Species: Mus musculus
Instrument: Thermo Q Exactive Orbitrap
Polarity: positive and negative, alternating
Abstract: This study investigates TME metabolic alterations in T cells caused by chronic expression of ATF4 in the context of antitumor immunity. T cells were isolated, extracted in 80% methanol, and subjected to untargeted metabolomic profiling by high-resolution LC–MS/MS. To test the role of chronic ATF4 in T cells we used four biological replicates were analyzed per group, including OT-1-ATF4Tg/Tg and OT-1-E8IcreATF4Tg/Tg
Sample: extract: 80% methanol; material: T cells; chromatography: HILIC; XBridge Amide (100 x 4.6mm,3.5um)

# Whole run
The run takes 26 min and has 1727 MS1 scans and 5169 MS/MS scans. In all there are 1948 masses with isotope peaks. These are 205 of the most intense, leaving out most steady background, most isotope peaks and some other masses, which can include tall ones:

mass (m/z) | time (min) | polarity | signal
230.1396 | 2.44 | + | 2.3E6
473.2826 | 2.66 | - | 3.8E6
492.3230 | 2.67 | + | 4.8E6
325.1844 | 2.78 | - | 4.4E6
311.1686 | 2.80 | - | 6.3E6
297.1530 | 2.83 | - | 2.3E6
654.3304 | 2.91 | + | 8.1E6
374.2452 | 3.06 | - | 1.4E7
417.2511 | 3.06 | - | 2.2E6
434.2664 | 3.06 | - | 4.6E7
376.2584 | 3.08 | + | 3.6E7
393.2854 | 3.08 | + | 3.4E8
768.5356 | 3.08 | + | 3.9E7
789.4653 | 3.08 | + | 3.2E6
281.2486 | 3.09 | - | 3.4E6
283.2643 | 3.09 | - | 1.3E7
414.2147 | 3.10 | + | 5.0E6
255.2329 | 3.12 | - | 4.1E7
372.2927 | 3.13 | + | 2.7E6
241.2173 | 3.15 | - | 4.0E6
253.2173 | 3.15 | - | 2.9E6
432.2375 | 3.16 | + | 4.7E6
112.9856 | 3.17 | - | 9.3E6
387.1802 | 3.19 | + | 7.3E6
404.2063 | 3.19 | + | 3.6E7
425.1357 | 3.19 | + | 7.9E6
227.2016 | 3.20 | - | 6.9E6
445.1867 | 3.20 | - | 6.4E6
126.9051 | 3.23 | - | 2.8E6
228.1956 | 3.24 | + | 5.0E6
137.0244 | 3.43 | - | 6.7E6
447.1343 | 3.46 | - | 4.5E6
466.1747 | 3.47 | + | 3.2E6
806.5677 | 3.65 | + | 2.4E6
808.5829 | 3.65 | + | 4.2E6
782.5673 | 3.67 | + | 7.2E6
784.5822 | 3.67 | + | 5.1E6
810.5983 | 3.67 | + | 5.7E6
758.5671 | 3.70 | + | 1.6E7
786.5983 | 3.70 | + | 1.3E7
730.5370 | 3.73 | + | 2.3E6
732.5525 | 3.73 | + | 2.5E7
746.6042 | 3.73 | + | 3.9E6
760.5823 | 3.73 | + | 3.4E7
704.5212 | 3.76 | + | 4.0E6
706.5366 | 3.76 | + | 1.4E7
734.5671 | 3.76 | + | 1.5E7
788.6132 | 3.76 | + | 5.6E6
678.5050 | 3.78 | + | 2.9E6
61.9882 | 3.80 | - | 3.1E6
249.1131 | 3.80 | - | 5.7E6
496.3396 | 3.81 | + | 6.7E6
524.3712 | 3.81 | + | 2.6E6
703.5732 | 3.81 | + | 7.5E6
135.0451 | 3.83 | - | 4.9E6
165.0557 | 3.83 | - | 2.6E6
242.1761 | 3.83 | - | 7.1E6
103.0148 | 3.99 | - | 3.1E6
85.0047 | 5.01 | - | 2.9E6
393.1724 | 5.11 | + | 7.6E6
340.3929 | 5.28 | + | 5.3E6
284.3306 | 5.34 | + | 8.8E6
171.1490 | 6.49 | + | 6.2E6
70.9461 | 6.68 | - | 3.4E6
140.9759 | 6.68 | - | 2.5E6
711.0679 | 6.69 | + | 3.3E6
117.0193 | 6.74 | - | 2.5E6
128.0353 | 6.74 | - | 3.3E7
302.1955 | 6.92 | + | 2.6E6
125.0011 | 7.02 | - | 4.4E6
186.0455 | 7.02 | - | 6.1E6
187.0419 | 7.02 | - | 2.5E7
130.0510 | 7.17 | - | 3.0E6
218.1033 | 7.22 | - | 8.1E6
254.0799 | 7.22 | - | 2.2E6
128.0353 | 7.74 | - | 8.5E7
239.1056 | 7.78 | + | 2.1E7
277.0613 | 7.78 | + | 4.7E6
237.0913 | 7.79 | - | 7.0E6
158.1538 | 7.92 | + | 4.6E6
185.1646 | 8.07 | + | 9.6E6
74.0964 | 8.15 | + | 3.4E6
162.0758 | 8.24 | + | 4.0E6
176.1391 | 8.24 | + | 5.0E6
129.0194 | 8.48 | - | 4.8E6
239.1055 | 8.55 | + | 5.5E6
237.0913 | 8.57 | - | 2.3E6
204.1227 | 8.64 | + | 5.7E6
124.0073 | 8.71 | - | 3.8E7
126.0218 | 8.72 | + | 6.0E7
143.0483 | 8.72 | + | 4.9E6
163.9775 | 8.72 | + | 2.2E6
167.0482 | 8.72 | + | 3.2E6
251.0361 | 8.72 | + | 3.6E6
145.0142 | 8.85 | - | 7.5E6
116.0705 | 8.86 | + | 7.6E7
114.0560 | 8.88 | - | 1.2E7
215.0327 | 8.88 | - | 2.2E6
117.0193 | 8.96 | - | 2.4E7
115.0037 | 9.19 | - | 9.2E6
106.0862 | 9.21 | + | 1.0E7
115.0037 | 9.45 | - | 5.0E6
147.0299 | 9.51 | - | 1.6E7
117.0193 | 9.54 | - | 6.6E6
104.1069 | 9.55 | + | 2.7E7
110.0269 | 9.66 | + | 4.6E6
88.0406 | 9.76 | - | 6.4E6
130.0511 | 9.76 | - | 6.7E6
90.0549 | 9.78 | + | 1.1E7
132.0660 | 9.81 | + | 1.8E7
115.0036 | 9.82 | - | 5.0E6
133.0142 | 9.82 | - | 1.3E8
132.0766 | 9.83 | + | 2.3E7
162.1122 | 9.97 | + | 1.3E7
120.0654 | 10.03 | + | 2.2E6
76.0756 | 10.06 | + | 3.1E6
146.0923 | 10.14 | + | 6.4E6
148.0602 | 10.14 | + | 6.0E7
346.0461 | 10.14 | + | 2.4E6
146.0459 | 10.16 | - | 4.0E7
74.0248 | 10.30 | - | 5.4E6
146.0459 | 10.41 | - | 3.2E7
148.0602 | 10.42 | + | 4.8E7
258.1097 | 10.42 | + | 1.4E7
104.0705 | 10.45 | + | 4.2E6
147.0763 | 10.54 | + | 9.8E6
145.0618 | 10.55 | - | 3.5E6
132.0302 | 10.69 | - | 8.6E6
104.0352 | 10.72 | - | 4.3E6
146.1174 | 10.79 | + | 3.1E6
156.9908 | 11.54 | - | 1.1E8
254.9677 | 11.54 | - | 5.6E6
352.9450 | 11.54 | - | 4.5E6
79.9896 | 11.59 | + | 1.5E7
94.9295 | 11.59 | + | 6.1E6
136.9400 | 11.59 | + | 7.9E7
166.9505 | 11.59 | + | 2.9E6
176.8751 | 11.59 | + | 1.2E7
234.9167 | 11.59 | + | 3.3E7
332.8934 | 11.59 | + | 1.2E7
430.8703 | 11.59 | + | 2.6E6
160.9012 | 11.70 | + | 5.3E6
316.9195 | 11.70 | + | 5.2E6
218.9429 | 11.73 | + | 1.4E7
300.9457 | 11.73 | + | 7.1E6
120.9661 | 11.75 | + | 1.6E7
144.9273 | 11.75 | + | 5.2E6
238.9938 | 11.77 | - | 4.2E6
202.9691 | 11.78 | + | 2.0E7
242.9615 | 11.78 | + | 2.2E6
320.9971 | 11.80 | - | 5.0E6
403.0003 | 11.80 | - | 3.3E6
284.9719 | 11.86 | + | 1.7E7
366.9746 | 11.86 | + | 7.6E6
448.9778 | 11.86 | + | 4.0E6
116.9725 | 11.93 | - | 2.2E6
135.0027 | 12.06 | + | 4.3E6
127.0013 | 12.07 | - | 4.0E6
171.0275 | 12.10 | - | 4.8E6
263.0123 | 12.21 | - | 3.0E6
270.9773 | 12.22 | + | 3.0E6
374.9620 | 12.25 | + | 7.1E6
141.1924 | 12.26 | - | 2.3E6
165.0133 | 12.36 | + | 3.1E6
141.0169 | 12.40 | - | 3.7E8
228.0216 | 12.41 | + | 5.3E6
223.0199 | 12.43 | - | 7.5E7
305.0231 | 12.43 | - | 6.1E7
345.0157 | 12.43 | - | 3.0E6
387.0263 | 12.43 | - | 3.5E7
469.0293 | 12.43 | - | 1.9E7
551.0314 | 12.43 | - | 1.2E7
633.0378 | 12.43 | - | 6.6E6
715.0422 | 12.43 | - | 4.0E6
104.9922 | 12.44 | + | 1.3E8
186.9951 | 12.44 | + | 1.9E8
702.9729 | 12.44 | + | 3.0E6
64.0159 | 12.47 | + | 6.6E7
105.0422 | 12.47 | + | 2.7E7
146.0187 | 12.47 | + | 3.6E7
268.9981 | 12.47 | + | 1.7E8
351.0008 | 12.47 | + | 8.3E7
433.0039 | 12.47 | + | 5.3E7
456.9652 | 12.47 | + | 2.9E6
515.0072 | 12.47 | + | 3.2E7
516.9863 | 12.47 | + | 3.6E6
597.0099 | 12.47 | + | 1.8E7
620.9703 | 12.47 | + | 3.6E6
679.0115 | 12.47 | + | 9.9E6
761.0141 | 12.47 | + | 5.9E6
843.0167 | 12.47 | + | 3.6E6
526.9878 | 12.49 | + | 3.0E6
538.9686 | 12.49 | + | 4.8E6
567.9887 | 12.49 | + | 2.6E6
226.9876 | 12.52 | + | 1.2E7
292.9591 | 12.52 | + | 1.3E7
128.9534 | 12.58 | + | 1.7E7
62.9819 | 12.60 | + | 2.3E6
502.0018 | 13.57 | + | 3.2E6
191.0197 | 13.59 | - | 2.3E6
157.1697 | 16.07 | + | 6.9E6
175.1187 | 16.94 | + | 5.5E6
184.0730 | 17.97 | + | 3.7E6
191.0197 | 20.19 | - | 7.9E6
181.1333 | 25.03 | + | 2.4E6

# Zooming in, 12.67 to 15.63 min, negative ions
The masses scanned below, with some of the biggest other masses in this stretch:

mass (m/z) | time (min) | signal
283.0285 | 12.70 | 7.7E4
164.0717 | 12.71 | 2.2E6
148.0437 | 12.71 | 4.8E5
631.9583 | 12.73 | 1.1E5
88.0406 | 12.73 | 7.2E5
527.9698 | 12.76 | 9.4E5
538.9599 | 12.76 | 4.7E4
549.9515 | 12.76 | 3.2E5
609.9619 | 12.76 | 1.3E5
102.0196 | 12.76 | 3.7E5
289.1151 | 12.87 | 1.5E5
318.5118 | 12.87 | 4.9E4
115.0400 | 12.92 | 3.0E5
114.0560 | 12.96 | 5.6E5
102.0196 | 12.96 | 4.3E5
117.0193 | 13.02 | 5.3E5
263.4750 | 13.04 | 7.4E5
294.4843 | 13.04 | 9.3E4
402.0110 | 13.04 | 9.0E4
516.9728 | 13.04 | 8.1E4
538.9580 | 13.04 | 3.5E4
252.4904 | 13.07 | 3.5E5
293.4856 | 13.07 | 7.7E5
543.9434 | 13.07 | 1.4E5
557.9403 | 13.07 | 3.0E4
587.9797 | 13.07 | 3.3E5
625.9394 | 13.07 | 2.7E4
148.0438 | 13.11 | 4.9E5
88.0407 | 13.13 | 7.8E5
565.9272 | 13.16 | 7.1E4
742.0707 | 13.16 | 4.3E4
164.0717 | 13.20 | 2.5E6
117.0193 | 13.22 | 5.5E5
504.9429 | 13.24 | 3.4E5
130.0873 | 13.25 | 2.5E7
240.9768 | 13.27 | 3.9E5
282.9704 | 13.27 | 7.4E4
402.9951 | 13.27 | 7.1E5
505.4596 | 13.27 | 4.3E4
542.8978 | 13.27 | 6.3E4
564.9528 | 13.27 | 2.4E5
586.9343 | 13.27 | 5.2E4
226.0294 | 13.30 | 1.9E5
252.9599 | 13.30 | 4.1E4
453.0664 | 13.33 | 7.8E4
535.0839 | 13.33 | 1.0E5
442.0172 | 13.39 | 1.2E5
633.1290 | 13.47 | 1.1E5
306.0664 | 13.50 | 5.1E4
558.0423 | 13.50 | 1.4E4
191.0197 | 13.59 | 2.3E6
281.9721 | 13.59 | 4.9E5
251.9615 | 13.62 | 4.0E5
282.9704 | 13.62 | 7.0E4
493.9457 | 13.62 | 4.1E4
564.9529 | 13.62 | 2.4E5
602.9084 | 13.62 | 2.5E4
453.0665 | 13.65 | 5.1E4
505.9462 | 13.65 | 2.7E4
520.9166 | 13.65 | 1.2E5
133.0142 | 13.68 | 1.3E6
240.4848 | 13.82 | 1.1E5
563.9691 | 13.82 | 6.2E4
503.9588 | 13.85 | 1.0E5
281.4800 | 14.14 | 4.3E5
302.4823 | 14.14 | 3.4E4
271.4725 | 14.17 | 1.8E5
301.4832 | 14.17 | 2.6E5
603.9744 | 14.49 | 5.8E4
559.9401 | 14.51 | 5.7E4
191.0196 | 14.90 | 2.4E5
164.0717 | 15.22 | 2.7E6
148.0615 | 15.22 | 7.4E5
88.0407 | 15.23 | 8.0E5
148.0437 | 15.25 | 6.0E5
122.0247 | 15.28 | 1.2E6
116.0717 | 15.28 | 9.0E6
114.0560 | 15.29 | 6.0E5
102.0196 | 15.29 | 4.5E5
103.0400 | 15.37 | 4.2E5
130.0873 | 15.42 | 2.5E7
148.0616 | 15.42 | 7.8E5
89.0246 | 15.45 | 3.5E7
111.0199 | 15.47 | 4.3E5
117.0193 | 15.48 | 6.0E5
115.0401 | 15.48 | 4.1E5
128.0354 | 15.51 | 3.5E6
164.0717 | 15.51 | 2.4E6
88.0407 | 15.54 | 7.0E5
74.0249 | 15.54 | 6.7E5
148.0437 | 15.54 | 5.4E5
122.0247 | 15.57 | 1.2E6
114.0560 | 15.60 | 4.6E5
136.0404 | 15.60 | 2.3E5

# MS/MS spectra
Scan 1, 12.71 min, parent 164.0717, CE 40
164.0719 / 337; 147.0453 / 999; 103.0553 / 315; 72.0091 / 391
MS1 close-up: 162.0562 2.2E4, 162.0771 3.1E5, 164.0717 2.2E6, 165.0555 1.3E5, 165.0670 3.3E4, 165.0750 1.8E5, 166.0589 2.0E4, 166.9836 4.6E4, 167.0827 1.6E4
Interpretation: [M-H]- of C9H11NO2, probably Phenylalanine, NC(Cc1ccccc1)C(=O)O. Confidence 0.74.
Fragment ions: 164.0719 = C9H10NO2- (precursor); 147.0453 = C9H7O2- (loss of NH3); 103.0553 = C8H7- (loss of CH3NO2); 72.0091 = C2H2NO2- (loss of C7H8)
Possible structures for C9H11NO2 [M-H]- (probability): Phenylalanine, NC(Cc1ccccc1)C(=O)O 0.74; none of these 0.26

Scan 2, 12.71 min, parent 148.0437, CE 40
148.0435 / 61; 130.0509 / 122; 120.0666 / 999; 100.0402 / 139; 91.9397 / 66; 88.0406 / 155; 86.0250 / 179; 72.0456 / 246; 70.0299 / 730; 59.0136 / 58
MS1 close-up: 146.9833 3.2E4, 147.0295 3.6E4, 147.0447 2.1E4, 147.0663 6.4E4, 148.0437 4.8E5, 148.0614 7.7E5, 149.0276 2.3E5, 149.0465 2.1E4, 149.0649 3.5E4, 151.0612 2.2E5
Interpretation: Ion formula C5H10NO2S-; adduct and structure open. Confidence 0.94. The spectrum may be mixed.
Fragment ions: 148.0435 = C5H10NO2S- (precursor); 100.0402 = C4H6NO2- (loss of CH4S); 88.0406 = C3H6NO2- (loss of C2H4S); 86.0250 = C3H4NO2- (loss of C2H6S); 72.0456 = C3H6NO- (loss of C2H4OS); 70.0299 = C3H4NO- (loss of C2H6OS); 59.0136 = C2H3O2- (loss of C3H7NS)

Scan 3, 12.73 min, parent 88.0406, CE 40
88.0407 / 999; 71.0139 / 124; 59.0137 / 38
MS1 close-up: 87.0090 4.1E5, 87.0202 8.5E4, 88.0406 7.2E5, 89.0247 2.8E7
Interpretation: Tentatively Alanine, CC(N)C(=O)O or a related isomer (C3H7NO2, [M-H]-). Confidence 0.53. Likely class: Carboxylic acids and derivatives.
Fragment ions: 88.0407 = C3H6NO2- (precursor); 71.0139 = C3H3O2- (loss of NH3); 59.0137 = C2H3O2- (loss of CH3N)
Possible structures for C3H7NO2 [M-H]- (probability): Alanine, CC(N)C(=O)O 0.41; beta-Alanine, NCCC(=O)O 0.06; none of these 0.53

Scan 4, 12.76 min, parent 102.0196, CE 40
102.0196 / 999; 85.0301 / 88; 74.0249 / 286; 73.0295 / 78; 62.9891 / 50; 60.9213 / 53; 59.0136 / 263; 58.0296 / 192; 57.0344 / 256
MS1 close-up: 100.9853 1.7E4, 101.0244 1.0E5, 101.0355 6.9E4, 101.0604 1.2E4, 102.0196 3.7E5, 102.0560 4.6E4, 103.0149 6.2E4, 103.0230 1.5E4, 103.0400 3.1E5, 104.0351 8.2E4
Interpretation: Tentatively N-formylglycine, O=CNCC(=O)O (C3H5NO3, [M-H]-). Confidence 0.70.
Fragment ions: 102.0196 = C3H4NO3- (precursor); 74.0249 = C2H4NO2- (loss of CO); 59.0136 = C2H3O2- (loss of HNCO); 58.0296 = C2H4NO- (loss of CO2)
Possible structures for C3H5NO3 [M-H]- (probability): N-formylglycine, O=CNCC(=O)O 0.70; none of these 0.30

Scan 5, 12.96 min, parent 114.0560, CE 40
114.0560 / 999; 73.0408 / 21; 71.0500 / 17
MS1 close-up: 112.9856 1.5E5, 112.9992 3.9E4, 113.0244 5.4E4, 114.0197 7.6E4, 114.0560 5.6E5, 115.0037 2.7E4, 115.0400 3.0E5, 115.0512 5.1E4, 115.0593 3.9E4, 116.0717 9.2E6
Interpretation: Best ion formula, uncertain: C5H8NO2-. A better scan would help confirm this.

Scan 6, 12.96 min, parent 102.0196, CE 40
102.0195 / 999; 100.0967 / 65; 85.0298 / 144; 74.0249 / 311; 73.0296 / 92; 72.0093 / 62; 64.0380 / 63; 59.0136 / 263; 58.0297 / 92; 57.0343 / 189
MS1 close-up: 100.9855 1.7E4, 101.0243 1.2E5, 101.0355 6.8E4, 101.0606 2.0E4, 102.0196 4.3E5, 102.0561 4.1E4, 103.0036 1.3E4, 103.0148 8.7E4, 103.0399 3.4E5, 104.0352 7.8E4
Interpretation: Tentatively N-formylglycine, O=CNCC(=O)O (C3H5NO3, [M-H]-). Confidence 0.70.
Fragment ions: 102.0195 = C3H4NO3- (precursor); 74.0249 = C2H4NO2- (loss of CO); 72.0093 = C2H2NO2- (loss of CH2O); 59.0136 = C2H3O2- (loss of HNCO); 58.0297 = C2H4NO- (loss of CO2)
Possible structures for C3H5NO3 [M-H]- (probability): N-formylglycine, O=CNCC(=O)O 0.70; none of these 0.30

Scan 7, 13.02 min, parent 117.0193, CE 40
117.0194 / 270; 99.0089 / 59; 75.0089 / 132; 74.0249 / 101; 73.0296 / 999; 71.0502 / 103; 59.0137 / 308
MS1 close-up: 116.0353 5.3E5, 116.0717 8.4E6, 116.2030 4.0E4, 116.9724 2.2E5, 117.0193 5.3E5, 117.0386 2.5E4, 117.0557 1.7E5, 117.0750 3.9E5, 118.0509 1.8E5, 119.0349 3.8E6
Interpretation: [M-H]- of C4H6O4, probably Succinic acid, O=C(O)CCC(=O)O. Confidence 0.77. The spectrum may be mixed.
Fragment ions: 117.0194 = C4H5O4- (precursor); 99.0089 = C4H3O3- (loss of H2O); 75.0089 = C2H3O3- (loss of C2H2O); 73.0296 = C3H5O2- (loss of CO2); 59.0137 = C2H3O2- acetate or sugar cross-ring ion
Possible structures for C4H6O4 [M-H]- (probability): Succinic acid, O=C(O)CCC(=O)O 0.77; none of these 0.23

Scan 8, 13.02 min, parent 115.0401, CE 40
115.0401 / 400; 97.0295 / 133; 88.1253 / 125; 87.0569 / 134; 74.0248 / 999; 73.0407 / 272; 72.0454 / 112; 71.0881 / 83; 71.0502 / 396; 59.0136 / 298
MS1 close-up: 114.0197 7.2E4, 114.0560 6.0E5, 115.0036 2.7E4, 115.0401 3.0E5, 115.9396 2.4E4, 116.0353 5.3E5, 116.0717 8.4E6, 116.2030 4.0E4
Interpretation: C5H7O3-; most likely C5H8O3 as [M-H]-. No structure assigned.

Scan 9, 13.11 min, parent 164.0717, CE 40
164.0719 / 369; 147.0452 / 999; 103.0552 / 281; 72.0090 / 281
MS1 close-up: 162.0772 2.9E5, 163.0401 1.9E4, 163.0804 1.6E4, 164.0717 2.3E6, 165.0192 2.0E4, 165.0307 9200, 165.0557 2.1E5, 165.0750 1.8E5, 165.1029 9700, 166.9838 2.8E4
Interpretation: [M-H]- of C9H11NO2, probably Phenylalanine, NC(Cc1ccccc1)C(=O)O. Confidence 0.74. Likely class: Carboxylic acids and derivatives.
Fragment ions: 164.0719 = C9H10NO2- (precursor); 147.0452 = C9H7O2- (loss of NH3); 103.0552 = C8H7- (loss of CH3NO2); 72.0090 = C2H2NO2- (loss of C7H8)
Possible structures for C9H11NO2 [M-H]- (probability): Phenylalanine, NC(Cc1ccccc1)C(=O)O 0.74; none of these 0.26

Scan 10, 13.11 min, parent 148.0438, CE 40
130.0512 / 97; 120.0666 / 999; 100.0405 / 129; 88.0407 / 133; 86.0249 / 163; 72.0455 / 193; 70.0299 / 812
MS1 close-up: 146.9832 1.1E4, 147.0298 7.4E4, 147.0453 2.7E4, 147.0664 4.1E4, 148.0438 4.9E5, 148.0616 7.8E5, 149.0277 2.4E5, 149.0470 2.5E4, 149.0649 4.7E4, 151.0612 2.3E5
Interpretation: Ion formula C5H10NO2S-; adduct and structure open. Confidence 0.94. The spectrum may be mixed.
Fragment ions: 100.0405 = C4H6NO2- (loss of CH4S); 88.0407 = C3H6NO2- (loss of C2H4S); 86.0249 = C3H4NO2- (loss of C2H6S); 72.0455 = C3H6NO- (loss of C2H4OS); 70.0299 = C3H4NO- (loss of C2H6OS)

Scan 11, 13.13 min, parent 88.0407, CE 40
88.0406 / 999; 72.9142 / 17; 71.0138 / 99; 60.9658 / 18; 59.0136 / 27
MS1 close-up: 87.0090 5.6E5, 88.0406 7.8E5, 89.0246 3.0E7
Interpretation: C3H6NO2-; most likely C3H7NO2 as [M-H]-. No structure assigned. Confidence 0.81.
Fragment ions: 88.0406 = C3H6NO2- (precursor); 71.0138 = C3H3O2- (loss of NH3); 59.0136 = C2H3O2- (loss of CH3N)

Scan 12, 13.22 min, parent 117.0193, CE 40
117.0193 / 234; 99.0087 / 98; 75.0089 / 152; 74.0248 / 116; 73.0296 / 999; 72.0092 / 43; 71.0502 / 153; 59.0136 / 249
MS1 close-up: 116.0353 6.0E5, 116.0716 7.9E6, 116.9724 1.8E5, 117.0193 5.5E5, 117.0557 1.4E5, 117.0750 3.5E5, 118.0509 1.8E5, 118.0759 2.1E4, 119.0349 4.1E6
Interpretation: Tentatively Succinic acid, O=C(O)CCC(=O)O (C4H6O4, [M-H]-). Confidence 0.56. The spectrum may be mixed.
Fragment ions: 117.0193 = C4H5O4- (precursor); 99.0087 = C4H3O3- (loss of H2O); 75.0089 = C2H3O3- (loss of C2H2O); 73.0296 = C3H5O2- (loss of CO2); 59.0136 = C2H3O2- (loss of C2H2O2)
Possible structures for C4H6O4 [M-H]- (probability): Succinic acid, O=C(O)CCC(=O)O 0.56; none of these 0.44

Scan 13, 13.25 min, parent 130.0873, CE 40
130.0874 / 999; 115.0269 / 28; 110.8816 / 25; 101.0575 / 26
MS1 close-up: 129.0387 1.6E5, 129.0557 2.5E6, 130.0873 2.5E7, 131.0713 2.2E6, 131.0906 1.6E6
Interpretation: Best ion formula, uncertain: C6H12NO2-.

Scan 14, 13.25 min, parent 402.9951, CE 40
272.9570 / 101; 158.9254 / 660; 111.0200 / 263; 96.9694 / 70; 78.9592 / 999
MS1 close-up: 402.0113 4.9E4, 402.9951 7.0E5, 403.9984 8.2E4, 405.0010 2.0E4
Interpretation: Uridine 5'-diphosphate, C9H14N2O12P2, [M-H]-, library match (level 2). SMILES O=c1nc(O)ccn1C1OC(COP(=O)(O)OP(=O)(O)O)C(O)C1O.
Fragment ions: 272.9570 = C5H7O9P2-; 111.0200 = C4H3N2O2- (*n1ccc(O)nc1=O); 96.9694 = H2O4P- dihydrogen phosphate; 78.9592 = O3P- metaphosphate

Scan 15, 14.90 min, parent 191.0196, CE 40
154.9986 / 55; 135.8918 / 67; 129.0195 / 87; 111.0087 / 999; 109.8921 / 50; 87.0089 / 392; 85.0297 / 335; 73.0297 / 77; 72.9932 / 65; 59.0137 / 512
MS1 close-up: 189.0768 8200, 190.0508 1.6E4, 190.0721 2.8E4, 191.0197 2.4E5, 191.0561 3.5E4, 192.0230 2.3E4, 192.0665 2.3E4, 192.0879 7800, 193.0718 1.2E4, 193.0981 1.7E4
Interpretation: C6H7O7-; most likely C6H8O7 as [M-H]-. No structure assigned. Confidence 0.98.
Fragment ions: 129.0195 = C5H5O4- (loss of CH2O3); 111.0087 = C5H3O3- (loss of CH4O4); 87.0089 = C3H3O3-; 85.0297 = C4H5O2-; 73.0297 = C3H5O2-; 72.9932 = C2HO3-; 59.0137 = C2H3O2-
Possible structures for C6H8O7 [M-H]- (probability): Citric acid, O=C(O)CC(O)(CC(=O)O)C(=O)O 0.22; Isocitric acid, O=C(O)CC(C(=O)O)C(O)C(=O)O 0.08; 2,3,4,5-tetrahydroxy-6-oxohex-2-enoic acid, O=CC(O)C(O)C(O)=C(O)C(=O)O 0.07; none of these 0.63

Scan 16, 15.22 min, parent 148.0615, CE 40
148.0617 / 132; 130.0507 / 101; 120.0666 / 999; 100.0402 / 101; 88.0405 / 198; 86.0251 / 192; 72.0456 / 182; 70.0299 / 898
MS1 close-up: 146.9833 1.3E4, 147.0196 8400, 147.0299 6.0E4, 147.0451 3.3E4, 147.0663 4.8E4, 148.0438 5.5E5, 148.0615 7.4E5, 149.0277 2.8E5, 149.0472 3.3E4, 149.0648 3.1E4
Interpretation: Ion formula C5H10NO4-; adduct and structure open. Confidence 1.00.
Fragment ions: 148.0617 = C5H10NO4- (precursor); 130.0507 = C5H8NO3- (loss of H2O); 120.0666 = C4H10NO3- (loss of CO); 100.0402 = C4H6NO2- (loss of CH4O2); 88.0405 = C3H6NO2- (loss of C2H4O2); 86.0251 = C3H4NO2- (loss of C2H6O2); 72.0456 = C3H6NO- (loss of C2H4O3); 70.0299 = C3H4NO- (loss of C2H6O3)

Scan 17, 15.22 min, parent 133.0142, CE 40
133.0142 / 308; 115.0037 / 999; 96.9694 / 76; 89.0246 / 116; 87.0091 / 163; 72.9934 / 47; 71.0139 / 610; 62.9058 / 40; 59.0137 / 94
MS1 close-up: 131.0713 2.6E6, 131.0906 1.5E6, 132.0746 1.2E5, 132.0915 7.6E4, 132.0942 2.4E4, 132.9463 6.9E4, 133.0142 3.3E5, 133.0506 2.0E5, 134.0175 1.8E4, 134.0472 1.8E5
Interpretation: Ion formula C4H5O5-; adduct and structure open. Confidence 1.00.
Fragment ions: 133.0142 = C4H5O5- (precursor); 115.0037 = C4H3O4- (loss of H2O); 89.0246 = C3H5O3- (loss of CO2); 87.0091 = C3H3O3- (loss of CH2O2); 72.9934 = C2HO3- (loss of C2H4O2); 71.0139 = C3H3O2- (loss of CH2O3); 59.0137 = C2H3O2- (loss of C2H2O3)

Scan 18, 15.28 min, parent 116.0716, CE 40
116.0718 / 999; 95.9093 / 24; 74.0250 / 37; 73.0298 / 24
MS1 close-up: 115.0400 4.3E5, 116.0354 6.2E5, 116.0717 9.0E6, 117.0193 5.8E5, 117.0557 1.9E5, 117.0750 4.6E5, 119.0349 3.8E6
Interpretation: Ion formula C5H10NO2-; adduct and structure open. Confidence 0.99.
Fragment ions: 116.0718 = C5H10NO2- (precursor); 74.0250 = C2H4NO2- (loss of C3H6); 73.0298 = C3H5O2- (loss of C2H5N)

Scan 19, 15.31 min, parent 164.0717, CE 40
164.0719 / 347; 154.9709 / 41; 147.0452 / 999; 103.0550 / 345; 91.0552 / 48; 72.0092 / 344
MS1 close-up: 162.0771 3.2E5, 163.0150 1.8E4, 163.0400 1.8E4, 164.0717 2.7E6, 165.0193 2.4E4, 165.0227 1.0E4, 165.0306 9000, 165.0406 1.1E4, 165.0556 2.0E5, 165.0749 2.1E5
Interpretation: [M-H]- of C9H11NO2, probably Phenylalanine, NC(Cc1ccccc1)C(=O)O. Confidence 0.73.
Fragment ions: 164.0719 = C9H10NO2- (precursor); 147.0452 = C9H7O2- (loss of NH3); 103.0550 = C8H7- (loss of CH3NO2); 91.0552 = C7H7- (*Cc1ccccc1); 72.0092 = C2H2NO2- (loss of C7H8)
Possible structures for C9H11NO2 [M-H]- (probability): Phenylalanine, NC(Cc1ccccc1)C(=O)O 0.73; none of these 0.27

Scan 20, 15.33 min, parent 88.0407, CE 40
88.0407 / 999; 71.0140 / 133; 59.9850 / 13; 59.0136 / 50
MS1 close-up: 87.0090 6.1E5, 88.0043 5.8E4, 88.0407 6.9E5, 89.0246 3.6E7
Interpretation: C3H6NO2-; most likely C3H7NO2 as [M-H]-. No structure assigned. Confidence 0.71.
Fragment ions: 88.0407 = C3H6NO2- (precursor); 71.0140 = C3H3O2- (loss of NH3); 59.0136 = C2H3O2- (loss of CH3N)
Possible structures for C3H7NO2 [M-H]- (probability): Alanine, CC(N)C(=O)O 0.05; 1-aminoprop-2-ene-1,2-diol, C=C(O)C(N)O 0.04; beta-Alanine, NCCC(=O)O 0.04; none of these 0.87

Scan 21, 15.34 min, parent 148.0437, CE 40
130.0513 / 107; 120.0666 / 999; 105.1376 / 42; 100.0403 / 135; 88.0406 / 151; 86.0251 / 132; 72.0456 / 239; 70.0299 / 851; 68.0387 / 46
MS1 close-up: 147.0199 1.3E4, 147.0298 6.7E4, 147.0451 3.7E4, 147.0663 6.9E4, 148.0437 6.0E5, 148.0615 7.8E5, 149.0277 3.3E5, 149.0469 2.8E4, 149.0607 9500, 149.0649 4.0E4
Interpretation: Ion formula C5H10NO2S-; adduct and structure open. Confidence 0.94. Likely class: Carboxylic acids and derivatives. The spectrum may be mixed.
Fragment ions: 100.0403 = C4H6NO2- (loss of CH4S); 88.0406 = C3H6NO2- (loss of C2H4S); 86.0251 = C3H4NO2- (loss of C2H6S); 72.0456 = C3H6NO- (loss of C2H4OS); 70.0299 = C3H4NO- (loss of C2H6OS)

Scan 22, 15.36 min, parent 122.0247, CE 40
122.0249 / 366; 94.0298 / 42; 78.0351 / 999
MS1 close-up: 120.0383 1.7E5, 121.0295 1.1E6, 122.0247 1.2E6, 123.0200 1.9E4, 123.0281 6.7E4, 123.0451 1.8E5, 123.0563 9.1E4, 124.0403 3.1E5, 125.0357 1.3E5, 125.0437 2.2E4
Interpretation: C6H4NO2-; most likely C6H5NO2 as [M-H]-. No structure assigned. Confidence 0.98.
Fragment ions: 122.0249 = C6H4NO2- (precursor); 94.0298 = C5H4NO- (loss of CO); 78.0351 = C5H4N- (loss of CO2)
Possible structures for C6H5NO2 [M-H]- (probability): nicotinic acid, O=C(O)c1cccnc1 0.36; Isonicotinic acid, O=C(O)c1ccncc1 0.04; none of these 0.60

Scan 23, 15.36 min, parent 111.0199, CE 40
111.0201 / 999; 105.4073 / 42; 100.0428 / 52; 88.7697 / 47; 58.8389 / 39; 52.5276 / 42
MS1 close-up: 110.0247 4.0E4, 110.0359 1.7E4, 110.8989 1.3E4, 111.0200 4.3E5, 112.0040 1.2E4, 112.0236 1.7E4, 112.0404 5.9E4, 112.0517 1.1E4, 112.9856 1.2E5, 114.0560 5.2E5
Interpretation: Ion formula C4H3N2O2-; adduct and structure open. A better scan would help confirm this.

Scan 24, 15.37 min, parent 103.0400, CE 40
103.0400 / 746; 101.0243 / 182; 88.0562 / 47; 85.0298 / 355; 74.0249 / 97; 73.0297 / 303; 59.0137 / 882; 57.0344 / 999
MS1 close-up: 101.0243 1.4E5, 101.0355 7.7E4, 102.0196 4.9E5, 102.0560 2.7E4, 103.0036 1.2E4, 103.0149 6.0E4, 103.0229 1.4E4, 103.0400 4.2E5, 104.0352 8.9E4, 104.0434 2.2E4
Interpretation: Ion formula C4H7O3-; adduct and structure open. Confidence 1.00.
Fragment ions: 103.0400 = C4H7O3- (precursor); 85.0298 = C4H5O2- (loss of H2O); 73.0297 = C3H5O2- (loss of CH2O); 59.0137 = C2H3O2- (loss of C2H4O); 57.0344 = C3H5O- (loss of CH2O2)

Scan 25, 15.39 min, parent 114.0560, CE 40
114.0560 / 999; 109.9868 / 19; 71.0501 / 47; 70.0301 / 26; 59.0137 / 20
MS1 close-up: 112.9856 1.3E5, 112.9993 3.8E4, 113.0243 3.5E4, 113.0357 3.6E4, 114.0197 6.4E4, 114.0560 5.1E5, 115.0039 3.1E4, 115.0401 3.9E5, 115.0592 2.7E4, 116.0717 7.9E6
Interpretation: C5H8NO2-; most likely C5H9NO2 as [M-H]-. No structure assigned. Confidence 0.74.
Fragment ions: 114.0560 = C5H8NO2- (precursor); 71.0501 = C4H7O- (loss of HNCO); 70.0301 = C3H4NO- (loss of C2H4O); 59.0137 = C2H3O2- (loss of C3H5N)
Possible structures for C5H9NO2 [M-H]- (probability): 2-(hydroxymethylidene)butanamide, CCC(=CO)C(N)=O 0.06; 2-oxopentanamide, CCCC(=O)C(N)=O 0.04; none of these 0.90

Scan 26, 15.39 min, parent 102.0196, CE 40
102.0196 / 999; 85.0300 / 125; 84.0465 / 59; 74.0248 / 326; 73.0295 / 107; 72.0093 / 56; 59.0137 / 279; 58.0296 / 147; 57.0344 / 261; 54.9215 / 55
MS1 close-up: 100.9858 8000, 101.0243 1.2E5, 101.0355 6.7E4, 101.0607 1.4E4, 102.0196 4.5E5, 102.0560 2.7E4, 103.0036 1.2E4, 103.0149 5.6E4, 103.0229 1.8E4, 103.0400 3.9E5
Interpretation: Tentatively N-formylglycine, O=CNCC(=O)O (C3H5NO3, [M-H]-). Confidence 0.70. Likely class: Carboxylic acids and derivatives.
Fragment ions: 102.0196 = C3H4NO3- (precursor); 74.0248 = C2H4NO2- (loss of CO); 72.0093 = C2H2NO2- (loss of CH2O); 59.0137 = C2H3O2- (loss of HNCO); 58.0296 = C2H4NO- (loss of CO2)
Possible structures for C3H5NO3 [M-H]- (probability): N-formylglycine, O=CNCC(=O)O 0.70; none of these 0.30

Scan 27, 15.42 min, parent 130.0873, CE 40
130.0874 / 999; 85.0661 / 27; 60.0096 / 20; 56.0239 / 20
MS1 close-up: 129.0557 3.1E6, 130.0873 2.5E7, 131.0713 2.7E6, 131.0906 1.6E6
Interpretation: Ion formula C6H12NO2-; adduct and structure open. Confidence 1.00.
Fragment ions: 130.0874 = C6H12NO2- (precursor); 85.0661 = C5H9O- (loss of CH3NO); 60.0096 = CH2NO2- (loss of C5H10)

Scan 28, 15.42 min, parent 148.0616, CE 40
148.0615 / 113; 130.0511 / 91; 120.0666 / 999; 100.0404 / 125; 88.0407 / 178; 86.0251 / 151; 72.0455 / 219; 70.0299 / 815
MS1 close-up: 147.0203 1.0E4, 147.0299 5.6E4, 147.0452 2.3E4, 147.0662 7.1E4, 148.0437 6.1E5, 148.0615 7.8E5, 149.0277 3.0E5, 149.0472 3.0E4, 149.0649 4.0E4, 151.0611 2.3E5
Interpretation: Ion formula C5H10NO4-; adduct and structure open. Confidence 1.00.
Fragment ions: 148.0615 = C5H10NO4- (precursor); 130.0511 = C5H8NO3- (loss of H2O); 120.0666 = C4H10NO3- (loss of CO); 100.0404 = C4H6NO2- (loss of CH4O2); 88.0407 = C3H6NO2- (loss of C2H4O2); 86.0251 = C3H4NO2- (loss of C2H6O2); 72.0455 = C3H6NO- (loss of C2H4O3); 70.0299 = C3H4NO- (loss of C2H6O3)

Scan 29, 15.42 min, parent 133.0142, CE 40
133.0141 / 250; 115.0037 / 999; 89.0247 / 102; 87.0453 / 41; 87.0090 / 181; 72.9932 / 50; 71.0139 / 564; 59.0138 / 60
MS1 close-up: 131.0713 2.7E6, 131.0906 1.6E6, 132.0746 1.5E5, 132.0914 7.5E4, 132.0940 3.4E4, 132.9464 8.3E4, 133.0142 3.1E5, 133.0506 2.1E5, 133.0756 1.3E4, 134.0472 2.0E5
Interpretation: Ion formula C4H5O5-; adduct and structure open. Confidence 1.00.
Fragment ions: 133.0141 = C4H5O5- (precursor); 115.0037 = C4H3O4- (loss of H2O); 89.0247 = C3H5O3- (loss of CO2); 87.0090 = C3H3O3- (loss of CH2O2); 72.9932 = C2HO3- (loss of C2H4O2); 71.0139 = C3H3O2- (loss of CH2O3); 59.0138 = C2H3O2- (loss of C2H2O3)

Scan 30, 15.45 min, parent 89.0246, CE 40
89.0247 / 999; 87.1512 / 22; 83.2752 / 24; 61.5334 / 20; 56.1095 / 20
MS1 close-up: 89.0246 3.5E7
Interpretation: Ion formula C3H5O3-; adduct and structure open. May be an in-source fragment.

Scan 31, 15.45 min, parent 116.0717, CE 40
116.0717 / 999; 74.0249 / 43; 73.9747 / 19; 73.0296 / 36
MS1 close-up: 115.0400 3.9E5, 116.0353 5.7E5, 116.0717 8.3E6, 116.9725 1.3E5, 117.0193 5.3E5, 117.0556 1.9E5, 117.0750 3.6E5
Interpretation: Ion formula C5H10NO2-; adduct and structure open. Confidence 0.99.
Fragment ions: 116.0717 = C5H10NO2- (precursor); 74.0249 = C2H4NO2- (loss of C3H6); 73.0296 = C3H5O2- (loss of C2H5N)

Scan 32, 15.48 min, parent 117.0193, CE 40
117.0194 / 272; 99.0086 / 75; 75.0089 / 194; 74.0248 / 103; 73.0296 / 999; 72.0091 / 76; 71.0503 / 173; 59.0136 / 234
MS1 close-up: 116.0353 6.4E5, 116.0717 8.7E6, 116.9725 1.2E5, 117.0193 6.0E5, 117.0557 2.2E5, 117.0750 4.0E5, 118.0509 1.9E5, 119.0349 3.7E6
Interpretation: Tentatively Succinic acid, O=C(O)CCC(=O)O (C4H6O4, [M-H]-). Confidence 0.56. The spectrum may be mixed.
Fragment ions: 117.0194 = C4H5O4- (precursor); 99.0086 = C4H3O3- (loss of H2O); 75.0089 = C2H3O3- (loss of C2H2O); 73.0296 = C3H5O2- (loss of CO2); 59.0136 = C2H3O2- (loss of C2H2O2)
Possible structures for C4H6O4 [M-H]- (probability): Succinic acid, O=C(O)CCC(=O)O 0.56; none of these 0.44

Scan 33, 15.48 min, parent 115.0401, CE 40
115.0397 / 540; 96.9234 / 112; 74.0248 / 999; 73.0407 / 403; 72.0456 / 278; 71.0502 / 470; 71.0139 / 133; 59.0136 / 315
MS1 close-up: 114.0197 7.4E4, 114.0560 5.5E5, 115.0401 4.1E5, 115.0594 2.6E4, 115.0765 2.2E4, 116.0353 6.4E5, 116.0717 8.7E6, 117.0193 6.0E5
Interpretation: C5H7O3-; most likely C5H8O3 as [M-H]-. No structure assigned.

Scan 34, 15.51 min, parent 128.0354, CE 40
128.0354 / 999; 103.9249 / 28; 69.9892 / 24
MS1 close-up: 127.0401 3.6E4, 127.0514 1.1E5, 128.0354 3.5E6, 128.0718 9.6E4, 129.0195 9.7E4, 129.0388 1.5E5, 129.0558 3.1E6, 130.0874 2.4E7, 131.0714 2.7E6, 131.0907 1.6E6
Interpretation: Ion formula C5H6NO3-; adduct and structure open. A better scan would help confirm this.

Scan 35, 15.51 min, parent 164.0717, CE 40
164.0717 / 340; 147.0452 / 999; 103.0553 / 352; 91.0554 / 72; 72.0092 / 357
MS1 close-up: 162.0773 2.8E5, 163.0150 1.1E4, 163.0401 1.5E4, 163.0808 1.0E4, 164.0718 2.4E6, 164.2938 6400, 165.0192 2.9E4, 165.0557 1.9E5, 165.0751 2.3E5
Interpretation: [M-H]- of C9H11NO2, probably Phenylalanine, NC(Cc1ccccc1)C(=O)O. Confidence 0.74.
Fragment ions: 164.0717 = C9H10NO2- (precursor); 147.0452 = C9H7O2- (loss of NH3); 103.0553 = C8H7- (loss of CH3NO2); 91.0554 = C7H7- (*Cc1ccccc1); 72.0092 = C2H2NO2- (loss of C7H8)
Possible structures for C9H11NO2 [M-H]- (probability): Phenylalanine, NC(Cc1ccccc1)C(=O)O 0.74; none of these 0.26

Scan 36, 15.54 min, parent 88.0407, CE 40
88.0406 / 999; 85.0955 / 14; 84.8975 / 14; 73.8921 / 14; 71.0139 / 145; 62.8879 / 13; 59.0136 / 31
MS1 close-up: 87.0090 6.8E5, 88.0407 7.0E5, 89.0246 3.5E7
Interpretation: C3H6NO2-; most likely C3H7NO2 as [M-H]-. No structure assigned. Confidence 0.73.
Fragment ions: 88.0406 = C3H6NO2- (precursor); 71.0139 = C3H3O2- (loss of NH3); 59.0136 = C2H3O2- (loss of CH3N)
Possible structures for C3H7NO2 [M-H]- (probability): Alanine, CC(N)C(=O)O 0.10; beta-Alanine, NCCC(=O)O 0.05; 1-aminoprop-2-ene-1,2-diol, C=C(O)C(N)O 0.04; none of these 0.81

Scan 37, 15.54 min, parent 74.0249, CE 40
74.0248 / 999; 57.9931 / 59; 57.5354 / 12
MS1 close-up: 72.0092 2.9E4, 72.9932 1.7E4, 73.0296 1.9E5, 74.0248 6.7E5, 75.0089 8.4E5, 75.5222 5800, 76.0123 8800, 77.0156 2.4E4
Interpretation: C2H4NO2-; most likely C2H5NO2 as [M-H]-. No structure assigned. A better scan would help confirm this. Confidence 0.71.
Fragment ions: 74.0248 = C2H4NO2- (precursor); 57.9931 = CNO2- (loss of CH4)
Possible structures for C2H5NO2 [M-H]- (probability): Acetohydroxamic acid, CC(=O)NO 0.31; none of these 0.69

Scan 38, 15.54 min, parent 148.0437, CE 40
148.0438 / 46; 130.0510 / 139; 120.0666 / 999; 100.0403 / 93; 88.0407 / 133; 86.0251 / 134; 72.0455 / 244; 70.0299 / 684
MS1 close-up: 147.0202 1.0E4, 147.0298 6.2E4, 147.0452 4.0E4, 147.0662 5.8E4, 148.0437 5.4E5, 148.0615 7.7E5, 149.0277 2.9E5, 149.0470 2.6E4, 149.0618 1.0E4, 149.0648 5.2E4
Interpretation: Ion formula C5H10NO2S-; adduct and structure open. Confidence 0.94. Likely class: Carboxylic acids and derivatives. The spectrum may be mixed.
Fragment ions: 148.0438 = C5H10NO2S- (precursor); 100.0403 = C4H6NO2- (loss of CH4S); 88.0407 = C3H6NO2- (loss of C2H4S); 86.0251 = C3H4NO2- (loss of C2H6S); 72.0455 = C3H6NO- (loss of C2H4OS); 70.0299 = C3H4NO- (loss of C2H6OS)

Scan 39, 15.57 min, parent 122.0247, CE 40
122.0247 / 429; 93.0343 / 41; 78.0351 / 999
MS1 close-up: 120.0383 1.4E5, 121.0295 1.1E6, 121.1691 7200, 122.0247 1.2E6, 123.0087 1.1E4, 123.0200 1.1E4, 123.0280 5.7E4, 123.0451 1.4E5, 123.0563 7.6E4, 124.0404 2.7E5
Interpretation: C6H4NO2-; most likely C6H5NO2 as [M-H]-. No structure assigned. Confidence 0.98.
Fragment ions: 122.0247 = C6H4NO2- (precursor); 78.0351 = C5H4N- (loss of CO2)
Possible structures for C6H5NO2 [M-H]- (probability): nicotinic acid, O=C(O)c1cccnc1 0.41; Isonicotinic acid, O=C(O)c1ccncc1 0.09; none of these 0.50

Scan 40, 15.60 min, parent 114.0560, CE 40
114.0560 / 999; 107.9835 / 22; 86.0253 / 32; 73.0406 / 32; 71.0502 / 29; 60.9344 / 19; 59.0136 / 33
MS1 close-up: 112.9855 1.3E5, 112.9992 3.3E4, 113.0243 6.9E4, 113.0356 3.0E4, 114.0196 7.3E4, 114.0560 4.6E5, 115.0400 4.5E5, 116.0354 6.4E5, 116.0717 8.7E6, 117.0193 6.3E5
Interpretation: C5H8NO2-; most likely C5H9NO2 as [M-H]-. No structure assigned. Confidence 0.85.
Fragment ions: 114.0560 = C5H8NO2- (precursor); 86.0253 = C3H4NO2- (loss of C2H4); 71.0502 = C4H7O- (loss of HNCO); 59.0136 = C2H3O2- (loss of C3H5N)
Possible structures for C5H9NO2 [M-H]- (probability): Proline, O=C(O)C1CCCN1 0.05; 3-methyl-2-oxobutanamide, CC(C)C(=O)C(N)=O 0.03; CC1(C)C(=O)NC1O (in silico) 0.03; none of these 0.89

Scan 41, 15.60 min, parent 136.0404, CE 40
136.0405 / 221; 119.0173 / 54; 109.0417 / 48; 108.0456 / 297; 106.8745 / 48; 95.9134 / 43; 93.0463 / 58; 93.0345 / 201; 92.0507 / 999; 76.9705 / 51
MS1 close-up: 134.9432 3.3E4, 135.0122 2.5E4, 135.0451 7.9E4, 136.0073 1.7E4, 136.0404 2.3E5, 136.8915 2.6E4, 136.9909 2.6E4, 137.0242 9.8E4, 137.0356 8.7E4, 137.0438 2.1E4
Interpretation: C7H6NO2-; most likely C7H7NO2 as [M-H]-. No structure assigned. Confidence 0.96.
Fragment ions: 136.0405 = C7H6NO2- (precursor); 108.0456 = C6H6NO- (loss of CO); 93.0345 = C6H5O- (loss of HNCO); 92.0507 = C6H6N- (loss of CO2)
Possible structures for C7H7NO2 [M-H]- (probability): 2-Aminobenzoic acid, Nc1ccccc1C(=O)O 0.05; N-hydroxy-N-phenylformamide, O=CN(O)c1ccccc1 0.03; 4-aminobenzoic acid, Nc1ccc(C(=O)O)cc1 0.03; none of these 0.89

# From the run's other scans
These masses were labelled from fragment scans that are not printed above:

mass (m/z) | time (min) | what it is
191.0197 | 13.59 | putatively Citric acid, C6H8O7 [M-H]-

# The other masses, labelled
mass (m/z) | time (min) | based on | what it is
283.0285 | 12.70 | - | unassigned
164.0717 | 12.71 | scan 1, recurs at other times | likely Phenylalanine, C9H11NO2 [M-H]- (perhaps background, or a peak's tail)
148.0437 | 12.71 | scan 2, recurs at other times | C5H10NO2S- (the spectrum may be mixed) (perhaps background, or a peak's tail)
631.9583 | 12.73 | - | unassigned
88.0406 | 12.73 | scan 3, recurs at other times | tentatively Alanine or an isomer, C3H7NO2 [M-H]- (perhaps background, or a peak's tail)
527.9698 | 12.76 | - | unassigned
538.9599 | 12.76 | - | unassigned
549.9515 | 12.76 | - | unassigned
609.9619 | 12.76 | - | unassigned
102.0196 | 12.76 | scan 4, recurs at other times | tentatively N-formylglycine, C3H5NO3 [M-H]- (perhaps background, or a peak's tail)
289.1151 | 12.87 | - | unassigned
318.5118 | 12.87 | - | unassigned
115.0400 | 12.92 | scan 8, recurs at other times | probably C5H8O3 [M-H]- (perhaps background, or a peak's tail)
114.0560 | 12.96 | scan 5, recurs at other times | tentatively C5H8NO2- (perhaps background, or a peak's tail)
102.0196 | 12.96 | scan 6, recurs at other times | tentatively N-formylglycine, C3H5NO3 [M-H]- (perhaps background, or a peak's tail)
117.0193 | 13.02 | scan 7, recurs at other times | likely Succinic acid, C4H6O4 [M-H]- (the spectrum may be mixed) (perhaps background, or a peak's tail)
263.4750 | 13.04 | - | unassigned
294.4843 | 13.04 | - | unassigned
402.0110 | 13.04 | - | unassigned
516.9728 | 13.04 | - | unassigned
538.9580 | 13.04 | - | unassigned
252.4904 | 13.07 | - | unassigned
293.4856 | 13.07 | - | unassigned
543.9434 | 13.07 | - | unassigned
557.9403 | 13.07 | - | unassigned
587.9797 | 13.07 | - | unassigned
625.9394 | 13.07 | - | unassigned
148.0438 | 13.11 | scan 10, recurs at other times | C5H10NO2S- (the spectrum may be mixed) (perhaps background, or a peak's tail)
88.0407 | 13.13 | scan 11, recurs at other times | probably C3H7NO2 [M-H]- (perhaps background, or a peak's tail)
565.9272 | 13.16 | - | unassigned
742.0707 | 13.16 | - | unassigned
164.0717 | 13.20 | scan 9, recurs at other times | likely Phenylalanine, C9H11NO2 [M-H]- (perhaps background, or a peak's tail)
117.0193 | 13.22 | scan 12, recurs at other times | tentatively Succinic acid, C4H6O4 [M-H]- (the spectrum may be mixed) (perhaps background, or a peak's tail)
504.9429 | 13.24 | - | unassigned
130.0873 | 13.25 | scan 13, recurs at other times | tentatively C6H12NO2- (perhaps background, or a peak's tail)
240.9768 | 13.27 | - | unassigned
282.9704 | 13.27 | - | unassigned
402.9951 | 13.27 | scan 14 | putatively Uridine 5'-diphosphate, C9H14N2O12P2 [M-H]-
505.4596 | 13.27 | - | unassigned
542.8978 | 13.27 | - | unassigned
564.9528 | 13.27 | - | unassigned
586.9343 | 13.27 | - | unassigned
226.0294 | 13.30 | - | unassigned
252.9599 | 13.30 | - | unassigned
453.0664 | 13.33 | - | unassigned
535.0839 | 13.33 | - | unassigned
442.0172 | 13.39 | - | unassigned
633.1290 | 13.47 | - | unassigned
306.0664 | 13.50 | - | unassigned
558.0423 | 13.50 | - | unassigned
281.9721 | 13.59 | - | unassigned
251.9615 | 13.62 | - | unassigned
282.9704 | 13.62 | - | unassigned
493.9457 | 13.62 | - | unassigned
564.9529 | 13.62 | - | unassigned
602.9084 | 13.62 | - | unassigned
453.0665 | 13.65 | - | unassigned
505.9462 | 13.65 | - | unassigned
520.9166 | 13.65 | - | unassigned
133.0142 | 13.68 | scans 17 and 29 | C4H5O5-
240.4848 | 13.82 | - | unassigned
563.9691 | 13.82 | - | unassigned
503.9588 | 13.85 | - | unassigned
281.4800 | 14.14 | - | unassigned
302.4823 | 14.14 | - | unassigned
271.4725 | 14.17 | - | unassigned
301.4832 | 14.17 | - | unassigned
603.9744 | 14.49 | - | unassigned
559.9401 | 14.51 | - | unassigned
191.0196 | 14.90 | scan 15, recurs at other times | probably C6H8O7 [M-H]- (perhaps background, or a peak's tail)
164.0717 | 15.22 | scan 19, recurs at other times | likely Phenylalanine, C9H11NO2 [M-H]- (perhaps background, or a peak's tail)
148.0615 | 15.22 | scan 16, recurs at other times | C5H10NO4- (perhaps background, or a peak's tail)
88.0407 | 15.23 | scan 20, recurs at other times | probably C3H7NO2 [M-H]- (perhaps background, or a peak's tail)
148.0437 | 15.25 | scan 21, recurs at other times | C5H10NO2S- (the spectrum may be mixed) (perhaps background, or a peak's tail)
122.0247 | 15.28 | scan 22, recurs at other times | probably C6H5NO2 [M-H]- (perhaps background, or a peak's tail)
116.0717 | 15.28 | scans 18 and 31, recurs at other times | C5H10NO2- (perhaps background, or a peak's tail)
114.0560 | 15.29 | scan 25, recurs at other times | probably C5H9NO2 [M-H]- (perhaps background, or a peak's tail)
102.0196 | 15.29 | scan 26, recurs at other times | tentatively N-formylglycine, C3H5NO3 [M-H]- (perhaps background, or a peak's tail)
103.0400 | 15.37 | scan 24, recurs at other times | C4H7O3- (perhaps background, or a peak's tail)
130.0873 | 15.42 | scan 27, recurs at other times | C6H12NO2- (perhaps background, or a peak's tail)
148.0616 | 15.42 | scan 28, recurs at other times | C5H10NO4- (perhaps background, or a peak's tail)
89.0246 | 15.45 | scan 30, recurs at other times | probably C3H5O3- (perhaps background, or a peak's tail)
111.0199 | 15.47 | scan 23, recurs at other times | probably C4H3N2O2- (perhaps background, or a peak's tail)
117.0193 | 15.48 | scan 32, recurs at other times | tentatively Succinic acid, C4H6O4 [M-H]- (the spectrum may be mixed) (perhaps background, or a peak's tail)
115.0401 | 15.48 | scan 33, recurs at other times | probably C5H8O3 [M-H]- (perhaps background, or a peak's tail)
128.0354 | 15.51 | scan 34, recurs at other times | probably C5H6NO3- (perhaps background, or a peak's tail)
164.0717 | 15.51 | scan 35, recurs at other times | likely Phenylalanine, C9H11NO2 [M-H]- (perhaps background, or a peak's tail)
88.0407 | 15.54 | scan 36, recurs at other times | probably C3H7NO2 [M-H]- (perhaps background, or a peak's tail)
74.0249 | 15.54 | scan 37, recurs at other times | probably C2H5NO2 [M-H]- (perhaps background, or a peak's tail)
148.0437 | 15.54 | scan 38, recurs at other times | C5H10NO2S- (the spectrum may be mixed) (perhaps background, or a peak's tail)
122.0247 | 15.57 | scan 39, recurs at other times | probably C6H5NO2 [M-H]- (perhaps background, or a peak's tail)
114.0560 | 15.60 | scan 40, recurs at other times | probably C5H9NO2 [M-H]- (perhaps background, or a peak's tail)
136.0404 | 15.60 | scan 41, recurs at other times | probably C7H7NO2 [M-H]- (perhaps background, or a peak's tail)